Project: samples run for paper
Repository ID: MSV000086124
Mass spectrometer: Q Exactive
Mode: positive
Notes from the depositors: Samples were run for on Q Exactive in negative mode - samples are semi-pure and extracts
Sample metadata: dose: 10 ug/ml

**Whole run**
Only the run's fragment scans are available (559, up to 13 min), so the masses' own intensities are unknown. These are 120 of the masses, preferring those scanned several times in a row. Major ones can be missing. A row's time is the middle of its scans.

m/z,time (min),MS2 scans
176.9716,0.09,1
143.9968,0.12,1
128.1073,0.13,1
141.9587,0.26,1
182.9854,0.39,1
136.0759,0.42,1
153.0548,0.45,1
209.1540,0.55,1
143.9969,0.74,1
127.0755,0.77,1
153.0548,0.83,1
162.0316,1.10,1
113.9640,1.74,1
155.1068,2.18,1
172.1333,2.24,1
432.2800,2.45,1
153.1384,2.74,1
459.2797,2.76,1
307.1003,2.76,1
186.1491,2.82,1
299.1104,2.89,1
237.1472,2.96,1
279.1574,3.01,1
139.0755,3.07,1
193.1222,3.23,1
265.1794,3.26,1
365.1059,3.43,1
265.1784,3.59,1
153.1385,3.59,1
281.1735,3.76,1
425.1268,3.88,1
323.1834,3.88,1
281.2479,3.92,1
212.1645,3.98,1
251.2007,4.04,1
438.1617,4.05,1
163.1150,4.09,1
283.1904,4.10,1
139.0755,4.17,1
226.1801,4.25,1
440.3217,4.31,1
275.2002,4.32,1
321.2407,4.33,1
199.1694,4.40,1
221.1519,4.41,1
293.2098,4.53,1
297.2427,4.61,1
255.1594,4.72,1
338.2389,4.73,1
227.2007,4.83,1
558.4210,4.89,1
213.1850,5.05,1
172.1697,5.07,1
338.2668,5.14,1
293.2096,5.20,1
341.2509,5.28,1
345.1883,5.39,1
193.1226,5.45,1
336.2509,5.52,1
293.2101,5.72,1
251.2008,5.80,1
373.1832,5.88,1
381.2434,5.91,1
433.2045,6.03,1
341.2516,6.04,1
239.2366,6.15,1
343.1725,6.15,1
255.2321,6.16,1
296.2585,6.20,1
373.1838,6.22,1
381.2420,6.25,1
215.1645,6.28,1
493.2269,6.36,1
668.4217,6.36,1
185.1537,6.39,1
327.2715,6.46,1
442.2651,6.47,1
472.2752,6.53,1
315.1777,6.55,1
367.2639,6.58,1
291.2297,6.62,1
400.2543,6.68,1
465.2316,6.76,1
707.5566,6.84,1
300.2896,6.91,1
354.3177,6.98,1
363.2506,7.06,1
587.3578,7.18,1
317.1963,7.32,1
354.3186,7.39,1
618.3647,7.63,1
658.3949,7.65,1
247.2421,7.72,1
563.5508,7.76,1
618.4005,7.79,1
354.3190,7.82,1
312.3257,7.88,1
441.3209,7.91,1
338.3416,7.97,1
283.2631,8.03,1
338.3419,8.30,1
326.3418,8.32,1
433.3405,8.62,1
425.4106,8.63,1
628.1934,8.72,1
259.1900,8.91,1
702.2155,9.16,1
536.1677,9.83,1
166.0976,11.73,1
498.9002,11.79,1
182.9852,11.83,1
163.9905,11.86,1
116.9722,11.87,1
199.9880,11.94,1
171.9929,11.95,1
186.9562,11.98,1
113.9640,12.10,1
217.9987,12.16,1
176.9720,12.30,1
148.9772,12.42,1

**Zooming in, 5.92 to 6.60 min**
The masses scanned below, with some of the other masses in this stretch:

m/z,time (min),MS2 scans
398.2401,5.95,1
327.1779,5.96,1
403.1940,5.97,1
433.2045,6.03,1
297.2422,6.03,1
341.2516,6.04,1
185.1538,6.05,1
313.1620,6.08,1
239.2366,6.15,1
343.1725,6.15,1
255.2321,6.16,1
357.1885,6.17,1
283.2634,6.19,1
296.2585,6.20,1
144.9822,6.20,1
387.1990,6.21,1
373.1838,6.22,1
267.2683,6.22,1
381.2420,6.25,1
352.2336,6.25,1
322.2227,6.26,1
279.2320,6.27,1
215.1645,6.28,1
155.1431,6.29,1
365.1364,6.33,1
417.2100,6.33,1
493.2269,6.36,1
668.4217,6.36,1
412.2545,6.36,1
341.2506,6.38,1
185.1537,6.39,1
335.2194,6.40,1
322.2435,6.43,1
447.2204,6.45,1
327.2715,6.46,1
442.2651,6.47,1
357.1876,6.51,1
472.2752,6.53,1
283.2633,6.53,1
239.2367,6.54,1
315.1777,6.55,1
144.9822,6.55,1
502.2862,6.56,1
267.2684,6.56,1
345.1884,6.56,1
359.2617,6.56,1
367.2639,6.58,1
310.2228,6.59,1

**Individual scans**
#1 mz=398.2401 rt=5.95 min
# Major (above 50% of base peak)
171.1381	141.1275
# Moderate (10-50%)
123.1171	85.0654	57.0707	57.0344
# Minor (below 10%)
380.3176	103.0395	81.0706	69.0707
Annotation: Best ion formula, uncertain: C17H36NO9+. Estimated probability 0.60.
Fragment ions: 57.0344 C3H5O+ | 57.0707 C4H9+ | 69.0707 C5H9+ | 81.0706 C6H9+ | 85.0654 C5H9O+ | 103.0395 C4H7O3+ | 123.1171 C9H15+ | 141.1275 C9H17O+ | 171.1381 C10H19O2+

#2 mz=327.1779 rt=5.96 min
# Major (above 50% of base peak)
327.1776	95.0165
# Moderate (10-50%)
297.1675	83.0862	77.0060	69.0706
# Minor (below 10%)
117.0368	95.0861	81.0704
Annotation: Mass differences fit CH2O to 297.1675. Small ions: 95.0861 C7H11+, 83.0862 C6H11+, 81.0704 C6H9+, 69.0706 C5H9+.

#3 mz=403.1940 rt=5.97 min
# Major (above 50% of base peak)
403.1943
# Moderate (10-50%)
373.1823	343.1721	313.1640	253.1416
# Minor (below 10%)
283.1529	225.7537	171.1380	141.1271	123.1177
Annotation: Best ion formula, uncertain: C17H32NaO9+. Estimated probability 0.70.
Fragment ions: 123.1177 C9H15+ | 141.1271 C9H17O+ | 171.1380 C10H19O2+ | 253.1416 C12H22NaO4+ | 283.1529 C13H24NaO5+ | 313.1640 C14H26NaO6+ loss of C3H6O3 | 403.1943 C17H32NaO9+ precursor

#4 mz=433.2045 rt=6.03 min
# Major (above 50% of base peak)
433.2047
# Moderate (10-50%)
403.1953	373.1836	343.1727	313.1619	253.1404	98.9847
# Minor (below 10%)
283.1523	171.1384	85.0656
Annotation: Mass differences fit CH2O to 403.1953, C2H4O2 to 373.1836. Small ions: 171.1384 C10H19O2+, 85.0656 C5H9O+.

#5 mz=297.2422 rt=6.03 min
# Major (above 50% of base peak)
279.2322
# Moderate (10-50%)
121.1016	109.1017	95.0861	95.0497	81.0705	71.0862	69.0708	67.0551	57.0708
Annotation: Ion formula C18H33O3+; adduct and structure open. Estimated probability 1.00.
Fragment ions: 57.0708 C4H9+ | 67.0551 C5H7+ | 69.0708 C5H9+ | 71.0862 C5H11+ | 81.0705 C6H9+ | 95.0497 C6H7O+ | 95.0861 C7H11+ | 109.1017 C8H13+ | 121.1016 C9H13+ | 279.2322 C18H31O2+ loss of H2O

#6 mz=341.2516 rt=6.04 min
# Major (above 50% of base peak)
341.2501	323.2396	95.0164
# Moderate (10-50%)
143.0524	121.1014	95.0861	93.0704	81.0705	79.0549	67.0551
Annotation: Small ions: 121.1014 C9H13+, 95.0861 C7H11+, 93.0704 C7H9+, 81.0705 C6H9+, 79.0549 C6H7+, 67.0551 C5H7+.

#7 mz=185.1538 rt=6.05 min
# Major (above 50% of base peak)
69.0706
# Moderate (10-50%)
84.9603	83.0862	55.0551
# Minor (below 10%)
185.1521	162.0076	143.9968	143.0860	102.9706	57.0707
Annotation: Ion C11H21O2+, likely [M+H]+ of C11H20O2; structure open. Estimated probability 0.85.
Fragment ions: 55.0551 C4H7+ | 57.0707 C4H9+ | 69.0706 C5H9+ | 83.0862 C6H11+
Possible structures for C11H20O2 [M+H]+ (probability): 6E-Nonenyl acetate, CCC=CCCCCCOC(C)=O (5%) | 3,7-dimethyloct-6-en-1-yl formate, CC(C)=CCCC(C)CCOC=O (5%) | something else (90%)

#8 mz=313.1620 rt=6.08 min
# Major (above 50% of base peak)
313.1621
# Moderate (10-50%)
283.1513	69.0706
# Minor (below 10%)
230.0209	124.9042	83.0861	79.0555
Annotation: Mass differences fit CH2O to 283.1513. Small ions: 83.0861 C6H11+, 69.0706 C5H9+.

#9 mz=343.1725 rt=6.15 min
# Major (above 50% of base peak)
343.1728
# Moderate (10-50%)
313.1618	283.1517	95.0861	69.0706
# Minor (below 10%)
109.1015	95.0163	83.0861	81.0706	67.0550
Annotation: Mass differences fit C2H4O2 to 283.1517. Small ions: 109.1015 C8H13+, 95.0861 C7H11+, 83.0861 C6H11+, 81.0706 C6H9+, 69.0706 C5H9+, 67.0550 C5H7+.

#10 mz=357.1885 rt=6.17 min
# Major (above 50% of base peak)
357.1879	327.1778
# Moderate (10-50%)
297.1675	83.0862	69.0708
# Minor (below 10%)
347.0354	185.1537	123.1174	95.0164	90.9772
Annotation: Mass differences fit C2H4O2 to 297.1675. Small ions: 123.1174 C9H15+, 83.0862 C6H11+.

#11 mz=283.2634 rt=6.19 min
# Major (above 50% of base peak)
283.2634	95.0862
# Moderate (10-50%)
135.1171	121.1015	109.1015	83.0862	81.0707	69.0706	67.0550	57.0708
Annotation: Ion C18H35O2+, likely [M+H]+ of C18H34O2; structure open. Estimated probability 0.80.
Fragment ions: 57.0708 C4H9+ | 67.0550 C5H7+ | 69.0706 C5H9+ | 81.0707 C6H9+ | 83.0862 C6H11+ | 95.0862 C7H11+ | 109.1015 C8H13+ | 121.1015 C9H13+ | 135.1171 C10H15+ | 283.2634 C18H35O2+ precursor

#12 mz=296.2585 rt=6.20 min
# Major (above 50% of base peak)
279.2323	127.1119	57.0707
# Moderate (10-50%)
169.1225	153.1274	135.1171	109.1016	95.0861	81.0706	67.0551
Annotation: Ion formula C18H34NO2+; adduct and structure open. Estimated probability 0.99.
Fragment ions: 57.0707 C4H9+ | 67.0551 C5H7+ | 81.0706 C6H9+ | 95.0861 C7H11+ | 109.1016 C8H13+ | 127.1119 C8H15O+ | 135.1171 C10H15+ | 153.1274 C10H17O+ | 169.1225 C10H17O2+ | 279.2323 C18H31O2+ loss of NH3

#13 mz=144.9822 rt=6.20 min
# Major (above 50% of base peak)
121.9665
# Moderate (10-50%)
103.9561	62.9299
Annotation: Likely inorganic or metal-containing ion. Estimated probability 0.80.

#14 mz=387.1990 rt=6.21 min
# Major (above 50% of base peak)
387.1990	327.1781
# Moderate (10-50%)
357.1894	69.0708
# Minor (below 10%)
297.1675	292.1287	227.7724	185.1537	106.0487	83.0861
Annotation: Best ion formula, uncertain: C17H32NaO8+. Estimated probability 0.70.
Fragment ions: 69.0708 C5H9+ | 83.0861 C6H11+ | 185.1537 C11H21O2+ | 297.1675 C14H26NaO5+ loss of C3H6O3 | 327.1781 C15H28NaO6+ loss of C2H4O2 | 357.1894 C16H30NaO7+ loss of CH2O | 387.1990 C17H32NaO8+ precursor

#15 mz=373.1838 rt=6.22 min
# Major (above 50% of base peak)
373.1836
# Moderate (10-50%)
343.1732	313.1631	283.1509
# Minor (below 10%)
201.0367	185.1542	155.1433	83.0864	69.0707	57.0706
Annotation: Mass differences fit C2H4O2 to 313.1631. Small ions: 155.1433 C10H19O+, 83.0864 C6H11+, 69.0707 C5H9+, 57.0706 C4H9+.

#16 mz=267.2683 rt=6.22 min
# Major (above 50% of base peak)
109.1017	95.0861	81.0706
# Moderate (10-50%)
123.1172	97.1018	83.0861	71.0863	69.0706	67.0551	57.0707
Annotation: A weak lead: FOH 18:2, C18H34O, [M+H]+. Estimated probability 0.53.
Fragment ions: 57.0707 C4H9+ | 67.0551 C5H7+ | 69.0706 C5H9+ | 71.0863 C5H11+ | 81.0706 C6H9+ | 83.0861 C6H11+ | 95.0861 C7H11+ | 97.1018 C7H13+ | 109.1017 C8H13+ | 123.1172 C9H15+

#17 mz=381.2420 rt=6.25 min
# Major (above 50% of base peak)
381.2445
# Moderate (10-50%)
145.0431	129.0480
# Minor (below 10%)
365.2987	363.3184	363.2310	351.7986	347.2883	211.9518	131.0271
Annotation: Not annotated.

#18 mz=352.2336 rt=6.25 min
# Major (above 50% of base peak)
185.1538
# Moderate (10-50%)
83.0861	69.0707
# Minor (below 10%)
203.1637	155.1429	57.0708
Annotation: Ion C16H34NO7+, likely [M+NH4]+ of C16H30O7; structure open. Estimated probability 0.96.
Fragment ions: 57.0708 C4H9+ | 69.0707 C5H9+ | 83.0861 C6H11+ | 155.1429 C10H19O+ | 185.1538 C11H21O2+

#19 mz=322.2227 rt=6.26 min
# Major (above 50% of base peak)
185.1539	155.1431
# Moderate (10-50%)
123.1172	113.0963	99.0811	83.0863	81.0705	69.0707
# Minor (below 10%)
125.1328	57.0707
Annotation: Ion C15H32NO6+, likely [M+NH4]+ of C15H28O6; structure open. Estimated probability 0.96.
Fragment ions: 57.0707 C4H9+ | 69.0707 C5H9+ | 81.0705 C6H9+ | 83.0863 C6H11+ | 99.0811 C6H11O+ | 113.0963 C7H13O+ | 123.1172 C9H15+ | 125.1328 C9H17+ | 155.1431 C10H19O+ | 185.1539 C11H21O2+
Possible structures for C15H28O6 [M+NH4]+ (probability): 9-(acetyloxymethoxy)nonoxymethyl acetate, CC(=O)OCOCCCCCCCCCOCOC(C)=O (16%) | something else (84%)

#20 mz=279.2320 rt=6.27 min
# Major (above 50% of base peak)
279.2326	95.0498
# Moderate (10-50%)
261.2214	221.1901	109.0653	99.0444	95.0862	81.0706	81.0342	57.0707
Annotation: Ion formula C18H31O2+; adduct and structure open. Estimated probability 0.99.
Fragment ions: 57.0707 C4H9+ | 81.0342 C5H5O+ | 81.0706 C6H9+ | 95.0498 C6H7O+ | 95.0862 C7H11+ | 99.0444 C5H7O2+ | 109.0653 C7H9O+ | 221.1901 C15H25O+ loss of C3H6O | 261.2214 C18H29O+ loss of H2O | 279.2326 C18H31O2+ precursor

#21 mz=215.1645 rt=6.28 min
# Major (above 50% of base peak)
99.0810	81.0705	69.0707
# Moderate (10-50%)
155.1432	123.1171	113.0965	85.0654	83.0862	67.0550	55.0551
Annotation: Ion formula C12H23O3+; adduct and structure open. Estimated probability 1.00.
Fragment ions: 55.0551 C4H7+ | 67.0550 C5H7+ | 69.0707 C5H9+ | 81.0705 C6H9+ | 83.0862 C6H11+ | 85.0654 C5H9O+ | 99.0810 C6H11O+ | 113.0965 C7H13O+ | 123.1171 C9H15+ loss of C3H8O3 | 155.1432 C10H19O+ loss of C2H4O2

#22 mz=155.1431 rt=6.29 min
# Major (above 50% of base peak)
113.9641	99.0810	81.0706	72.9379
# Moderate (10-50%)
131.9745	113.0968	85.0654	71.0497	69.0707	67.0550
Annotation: Ion C10H19O+, likely [M+H]+ of C10H18O; structure open. Estimated probability 0.97.
Fragment ions: 67.0550 C5H7+ loss of C5H12O | 69.0707 C5H9+ loss of C5H10O | 71.0497 C4H7O+ loss of C6H12 | 81.0706 C6H9+ loss of C4H10O | 85.0654 C5H9O+ loss of C5H10 | 99.0810 C6H11O+ loss of C4H8 | 113.0968 C7H13O+ loss of C3H6

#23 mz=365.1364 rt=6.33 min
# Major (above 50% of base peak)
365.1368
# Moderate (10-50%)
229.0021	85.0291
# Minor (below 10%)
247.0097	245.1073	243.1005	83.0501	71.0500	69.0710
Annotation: Best ion formula, uncertain: C20H22NaO5+. This scan alone may not settle the call. Estimated probability 0.68.
Fragment ions: 69.0710 C5H9+ | 71.0500 C4H7O+ | 83.0501 C5H7O+ | 85.0291 C4H5O2+ | 243.1005 C13H16NaO3+ | 365.1368 C20H22NaO5+ precursor

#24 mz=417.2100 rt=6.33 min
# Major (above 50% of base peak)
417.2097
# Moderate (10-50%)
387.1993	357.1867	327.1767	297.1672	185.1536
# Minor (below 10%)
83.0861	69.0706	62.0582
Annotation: Small ions: 83.0861 C6H11+, 69.0706 C5H9+.

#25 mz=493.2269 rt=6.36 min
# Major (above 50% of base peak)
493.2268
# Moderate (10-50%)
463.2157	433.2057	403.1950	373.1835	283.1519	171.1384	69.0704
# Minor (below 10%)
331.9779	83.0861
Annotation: Small ions: 171.1384 C10H19O2+, 83.0861 C6H11+, 69.0704 C5H9+.

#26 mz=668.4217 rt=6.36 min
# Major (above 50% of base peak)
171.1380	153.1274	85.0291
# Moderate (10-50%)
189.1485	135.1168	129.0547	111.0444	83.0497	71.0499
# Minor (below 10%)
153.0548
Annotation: Ion C32H62NO13+, likely [M+NH4]+ of C32H58O13; structure open. Estimated probability 0.96.
Fragment ions: 71.0499 C4H7O+ | 83.0497 C5H7O+ | 85.0291 C4H5O2+ | 111.0444 C6H7O2+ | 129.0547 C6H9O3+ | 135.1168 C10H15+ | 153.0548 C8H9O3+ | 153.1274 C10H17O+ | 171.1380 C10H19O2+ | 189.1485 C10H21O3+
Possible structures for C32H58O13 [M+NH4]+ (probability): Rha-Rha-C10-C10, CCCCCCCC(CC(=O)O)OC(=O)CC(CCCCCCC)OC1OC(C)C(O)C(O)C1OC1OC(C)C(O)C(O)C1O (33%) | CCCCCCCC(CC(=O)O)OC(=O)CC(CCCCCCC)OC1OC(C)C(O)C(OC2OC(C)C(O)C(O)C2O)C1O (6%) | something else (61%)

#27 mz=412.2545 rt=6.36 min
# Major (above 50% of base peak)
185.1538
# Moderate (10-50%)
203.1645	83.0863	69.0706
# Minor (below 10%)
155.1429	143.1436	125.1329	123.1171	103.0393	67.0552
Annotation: Ranked ion formulas (unconfirmed): C18H38NO9+, score 0.85. Top candidate: [M+NH4]+ of C18H34O9. Assuming C18H38NO9+: peaks explained: 203.1645 C11H23O3+, 185.1538 C11H21O2+, 155.1429 C10H19O+, 143.1436 C9H19O+, 125.1329 C9H17+, 123.1171 C9H15+, 103.0393 C4H7O3+, 83.0863 C6H11+, 69.0706 C5H9+, 67.0552 C5H7+.

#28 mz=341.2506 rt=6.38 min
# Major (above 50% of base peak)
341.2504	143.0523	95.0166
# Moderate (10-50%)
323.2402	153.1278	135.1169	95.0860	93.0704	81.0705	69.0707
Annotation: Mass differences fit H2O to 323.2402. Small ions: 153.1278 C10H17O+, 135.1169 C10H15+, 95.0860 C7H11+, 93.0704 C7H9+, 81.0705 C6H9+, 69.0707 C5H9+.

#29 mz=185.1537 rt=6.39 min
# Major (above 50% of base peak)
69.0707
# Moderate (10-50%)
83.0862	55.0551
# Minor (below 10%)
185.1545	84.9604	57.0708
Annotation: Ion C11H21O2+, likely [M+H]+ of C11H20O2; structure open. Estimated probability 0.88.
Fragment ions: 55.0551 C4H7+ | 57.0708 C4H9+ | 69.0707 C5H9+ | 83.0862 C6H11+ | 185.1545 C11H21O2+ precursor
Possible structures for C11H20O2 [M+H]+ (probability): 6E-Nonenyl acetate, CCC=CCCCCCOC(C)=O (5%) | 3,7-dimethyloct-6-en-1-yl formate, CC(C)=CCCC(C)CCOC=O (5%) | something else (90%)

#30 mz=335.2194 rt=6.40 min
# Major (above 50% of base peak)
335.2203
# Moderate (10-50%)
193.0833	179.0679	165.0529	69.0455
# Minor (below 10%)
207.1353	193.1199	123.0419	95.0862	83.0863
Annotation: Best ion formula, uncertain: C18H32NaO4+. This spectrum alone may not be enough to confirm it.

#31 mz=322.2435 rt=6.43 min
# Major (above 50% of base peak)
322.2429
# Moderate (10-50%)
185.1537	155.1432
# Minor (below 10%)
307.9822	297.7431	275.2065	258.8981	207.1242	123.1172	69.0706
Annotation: Small ions: 69.0706 C5H9+.

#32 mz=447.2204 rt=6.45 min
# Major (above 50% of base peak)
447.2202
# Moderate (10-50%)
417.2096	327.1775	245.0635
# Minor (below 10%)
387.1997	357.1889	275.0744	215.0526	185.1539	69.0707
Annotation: Ion C19H36NaO10+, likely [M+Na]+ of C19H36O10; structure open. Another ion of the same compound would help confirm this. Estimated probability 0.80.
Fragment ions: 69.0707 C5H9+ | 185.1539 C11H21O2+ | 215.0526 C7H12NaO6+ | 245.0635 C8H14NaO7+ | 275.0744 C9H16NaO8+ | 357.1889 C16H30NaO7+ loss of C3H6O3 | 387.1997 C17H32NaO8+ loss of C2H4O2 | 417.2096 C18H34NaO9+ loss of CH2O | 447.2202 C19H36NaO10+ precursor

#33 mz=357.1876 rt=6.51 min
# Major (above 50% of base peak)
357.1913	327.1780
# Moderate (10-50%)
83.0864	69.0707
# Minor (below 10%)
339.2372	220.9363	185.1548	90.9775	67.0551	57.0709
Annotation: Mass differences fit CH2O to 327.1780. Small ions: 83.0864 C6H11+, 69.0707 C5H9+. Ranked ion formulas (unconfirmed): C13H29N2O9+, score 0.09.

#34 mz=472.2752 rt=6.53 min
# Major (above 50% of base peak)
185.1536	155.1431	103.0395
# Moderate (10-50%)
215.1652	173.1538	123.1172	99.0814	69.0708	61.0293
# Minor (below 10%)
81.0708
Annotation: Ion C20H42NO11+, likely [M+NH4]+ of C20H38O11; structure open. Estimated probability 0.85.
Fragment ions: 61.0293 C2H5O2+ | 69.0708 C5H9+ | 81.0708 C6H9+ | 99.0814 C6H11O+ | 103.0395 C4H7O3+ | 123.1172 C9H15+ | 155.1431 C10H19O+ | 173.1538 C10H21O2+ | 185.1536 C11H21O2+ | 215.1652 C12H23O3+

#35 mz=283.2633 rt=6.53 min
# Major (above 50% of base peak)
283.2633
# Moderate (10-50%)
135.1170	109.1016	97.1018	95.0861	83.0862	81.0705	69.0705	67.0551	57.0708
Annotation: Ion C18H35O2+, likely [M+H]+ of C18H34O2; structure open. Estimated probability 0.79.
Fragment ions: 57.0708 C4H9+ | 67.0551 C5H7+ | 69.0705 C5H9+ | 81.0705 C6H9+ | 83.0862 C6H11+ | 95.0861 C7H11+ | 97.1018 C7H13+ | 109.1016 C8H13+ | 135.1170 C10H15+ | 283.2633 C18H35O2+ precursor

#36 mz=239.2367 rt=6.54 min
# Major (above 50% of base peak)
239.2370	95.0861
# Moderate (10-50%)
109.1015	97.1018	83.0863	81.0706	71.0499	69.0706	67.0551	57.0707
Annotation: Ion formula C16H31O+; adduct and structure open. Estimated probability 1.00.
Fragment ions: 57.0707 C4H9+ | 67.0551 C5H7+ | 69.0706 C5H9+ | 71.0499 C4H7O+ | 81.0706 C6H9+ | 83.0863 C6H11+ | 95.0861 C7H11+ | 97.1018 C7H13+ | 109.1015 C8H13+ | 239.2370 C16H31O+ precursor

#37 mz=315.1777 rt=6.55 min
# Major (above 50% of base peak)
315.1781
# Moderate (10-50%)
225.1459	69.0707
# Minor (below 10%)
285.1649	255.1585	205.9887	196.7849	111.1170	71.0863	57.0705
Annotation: Ion C14H28NaO6+, likely [M+Na]+ of C14H28O6; structure open. Another ion of the same compound would help confirm this. Estimated probability 0.79.
Fragment ions: 57.0705 C4H9+ | 69.0707 C5H9+ | 71.0863 C5H11+ | 111.1170 C8H15+ | 255.1585 C12H24NaO4+ loss of C2H4O2 | 315.1781 C14H28NaO6+ precursor

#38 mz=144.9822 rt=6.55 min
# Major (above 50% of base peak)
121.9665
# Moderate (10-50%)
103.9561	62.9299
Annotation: Likely inorganic or metal-containing ion. Estimated probability 0.80.

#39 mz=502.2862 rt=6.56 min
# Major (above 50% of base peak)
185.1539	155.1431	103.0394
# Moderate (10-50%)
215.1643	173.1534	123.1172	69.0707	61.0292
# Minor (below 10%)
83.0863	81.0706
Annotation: Ion C21H44NO12+, likely [M+NH4]+ of C21H40O12; structure open. Estimated probability 0.88.
Fragment ions: 61.0292 C2H5O2+ | 69.0707 C5H9+ | 81.0706 C6H9+ | 83.0863 C6H11+ | 103.0394 C4H7O3+ | 123.1172 C9H15+ | 155.1431 C10H19O+ | 173.1534 C10H21O2+ | 185.1539 C11H21O2+ | 215.1643 C12H23O3+

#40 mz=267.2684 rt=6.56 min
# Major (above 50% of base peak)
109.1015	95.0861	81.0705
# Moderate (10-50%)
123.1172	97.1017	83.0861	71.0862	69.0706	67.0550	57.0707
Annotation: A weak lead: FOH 18:2, C18H34O, [M+H]+. Estimated probability 0.53.
Fragment ions: 57.0707 C4H9+ | 67.0550 C5H7+ | 69.0706 C5H9+ | 71.0862 C5H11+ | 81.0705 C6H9+ | 83.0861 C6H11+ | 95.0861 C7H11+ | 97.1017 C7H13+ | 109.1015 C8H13+ | 123.1172 C9H15+

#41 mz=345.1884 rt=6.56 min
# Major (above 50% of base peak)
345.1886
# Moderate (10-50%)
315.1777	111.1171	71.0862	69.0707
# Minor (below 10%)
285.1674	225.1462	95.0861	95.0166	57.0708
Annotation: Best ion formula, uncertain: C15H30NaO7+. Estimated probability 0.59.
Fragment ions: 57.0708 C4H9+ | 69.0707 C5H9+ | 71.0862 C5H11+ | 95.0861 C7H11+ | 111.1171 C8H15+ | 225.1462 C11H22NaO3+ | 285.1674 C13H26NaO5+ loss of C2H4O2 | 345.1886 C15H30NaO7+ precursor

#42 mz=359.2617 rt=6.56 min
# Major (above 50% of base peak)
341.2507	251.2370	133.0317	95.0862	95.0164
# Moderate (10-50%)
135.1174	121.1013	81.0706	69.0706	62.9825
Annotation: Small ions: 135.1174 C10H15+, 121.1013 C9H13+, 95.0862 C7H11+, 81.0706 C6H9+, 69.0706 C5H9+.

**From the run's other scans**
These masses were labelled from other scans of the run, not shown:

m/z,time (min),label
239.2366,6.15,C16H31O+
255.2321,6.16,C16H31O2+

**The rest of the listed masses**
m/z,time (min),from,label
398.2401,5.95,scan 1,tentatively C17H36NO9+
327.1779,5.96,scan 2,unknown
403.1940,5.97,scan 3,tentatively C17H32NaO9+
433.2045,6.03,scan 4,unknown
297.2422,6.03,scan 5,C18H33O3+
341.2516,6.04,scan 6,unknown
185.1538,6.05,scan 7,probably C11H20O2 [M+H]+
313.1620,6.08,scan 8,unknown
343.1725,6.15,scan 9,unknown
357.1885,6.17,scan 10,unknown
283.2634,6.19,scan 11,probably C18H34O2 [M+H]+
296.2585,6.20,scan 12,C18H34NO2+
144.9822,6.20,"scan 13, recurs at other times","probably an inorganic or metal-containing ion (perhaps background, or a peak's tail)"
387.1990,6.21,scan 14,tentatively C17H32NaO8+
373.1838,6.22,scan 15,unknown
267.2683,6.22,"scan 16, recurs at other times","tentatively FOH 18:2, C18H34O [M+H]+ (perhaps background, or a peak's tail)"
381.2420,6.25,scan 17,unknown
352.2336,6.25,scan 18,probably C16H30O7 [M+NH4]+
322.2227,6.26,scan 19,probably C15H28O6 [M+NH4]+
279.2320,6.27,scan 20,C18H31O2+
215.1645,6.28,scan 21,C12H23O3+
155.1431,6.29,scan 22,probably C10H18O [M+H]+
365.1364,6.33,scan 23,tentatively C20H22NaO5+
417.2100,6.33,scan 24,unknown
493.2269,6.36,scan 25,unknown
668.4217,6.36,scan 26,probably C32H58O13 [M+NH4]+
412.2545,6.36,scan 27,unknown
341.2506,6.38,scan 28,unknown
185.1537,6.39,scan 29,probably C11H20O2 [M+H]+
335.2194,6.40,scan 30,tentatively C18H32NaO4+
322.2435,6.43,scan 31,unknown
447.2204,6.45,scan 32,probably C19H36O10 [M+Na]+
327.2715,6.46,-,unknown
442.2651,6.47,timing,probably [M+NH4]+ of the molecule that gives 447.2204 (C19H36O10)
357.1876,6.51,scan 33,unknown
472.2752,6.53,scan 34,probably C20H38O11 [M+NH4]+
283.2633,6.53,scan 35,probably C18H34O2 [M+H]+
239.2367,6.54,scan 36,C16H31O+
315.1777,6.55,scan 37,probably C14H28O6 [M+Na]+
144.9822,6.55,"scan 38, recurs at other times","probably an inorganic or metal-containing ion (perhaps background, or a peak's tail)"
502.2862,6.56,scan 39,probably C21H40O12 [M+NH4]+
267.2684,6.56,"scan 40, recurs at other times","tentatively FOH 18:2, C18H34O [M+H]+ (perhaps background, or a peak's tail)"
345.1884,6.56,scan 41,tentatively C15H30NaO7+
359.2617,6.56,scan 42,unknown
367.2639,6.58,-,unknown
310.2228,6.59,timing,probably [M+NH4]+ of the molecule that gives 315.1777 (C14H28O6)

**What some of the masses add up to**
- At 6.45 min, 2 masses probably come from one molecule, C19H36O10: 447.2204 [M+Na]+ and 442.2651 [M+NH4]+.
- At 6.55 min, 2 masses probably come from one molecule, C14H28O6: 315.1777 [M+Na]+ and 310.2228 [M+NH4]+.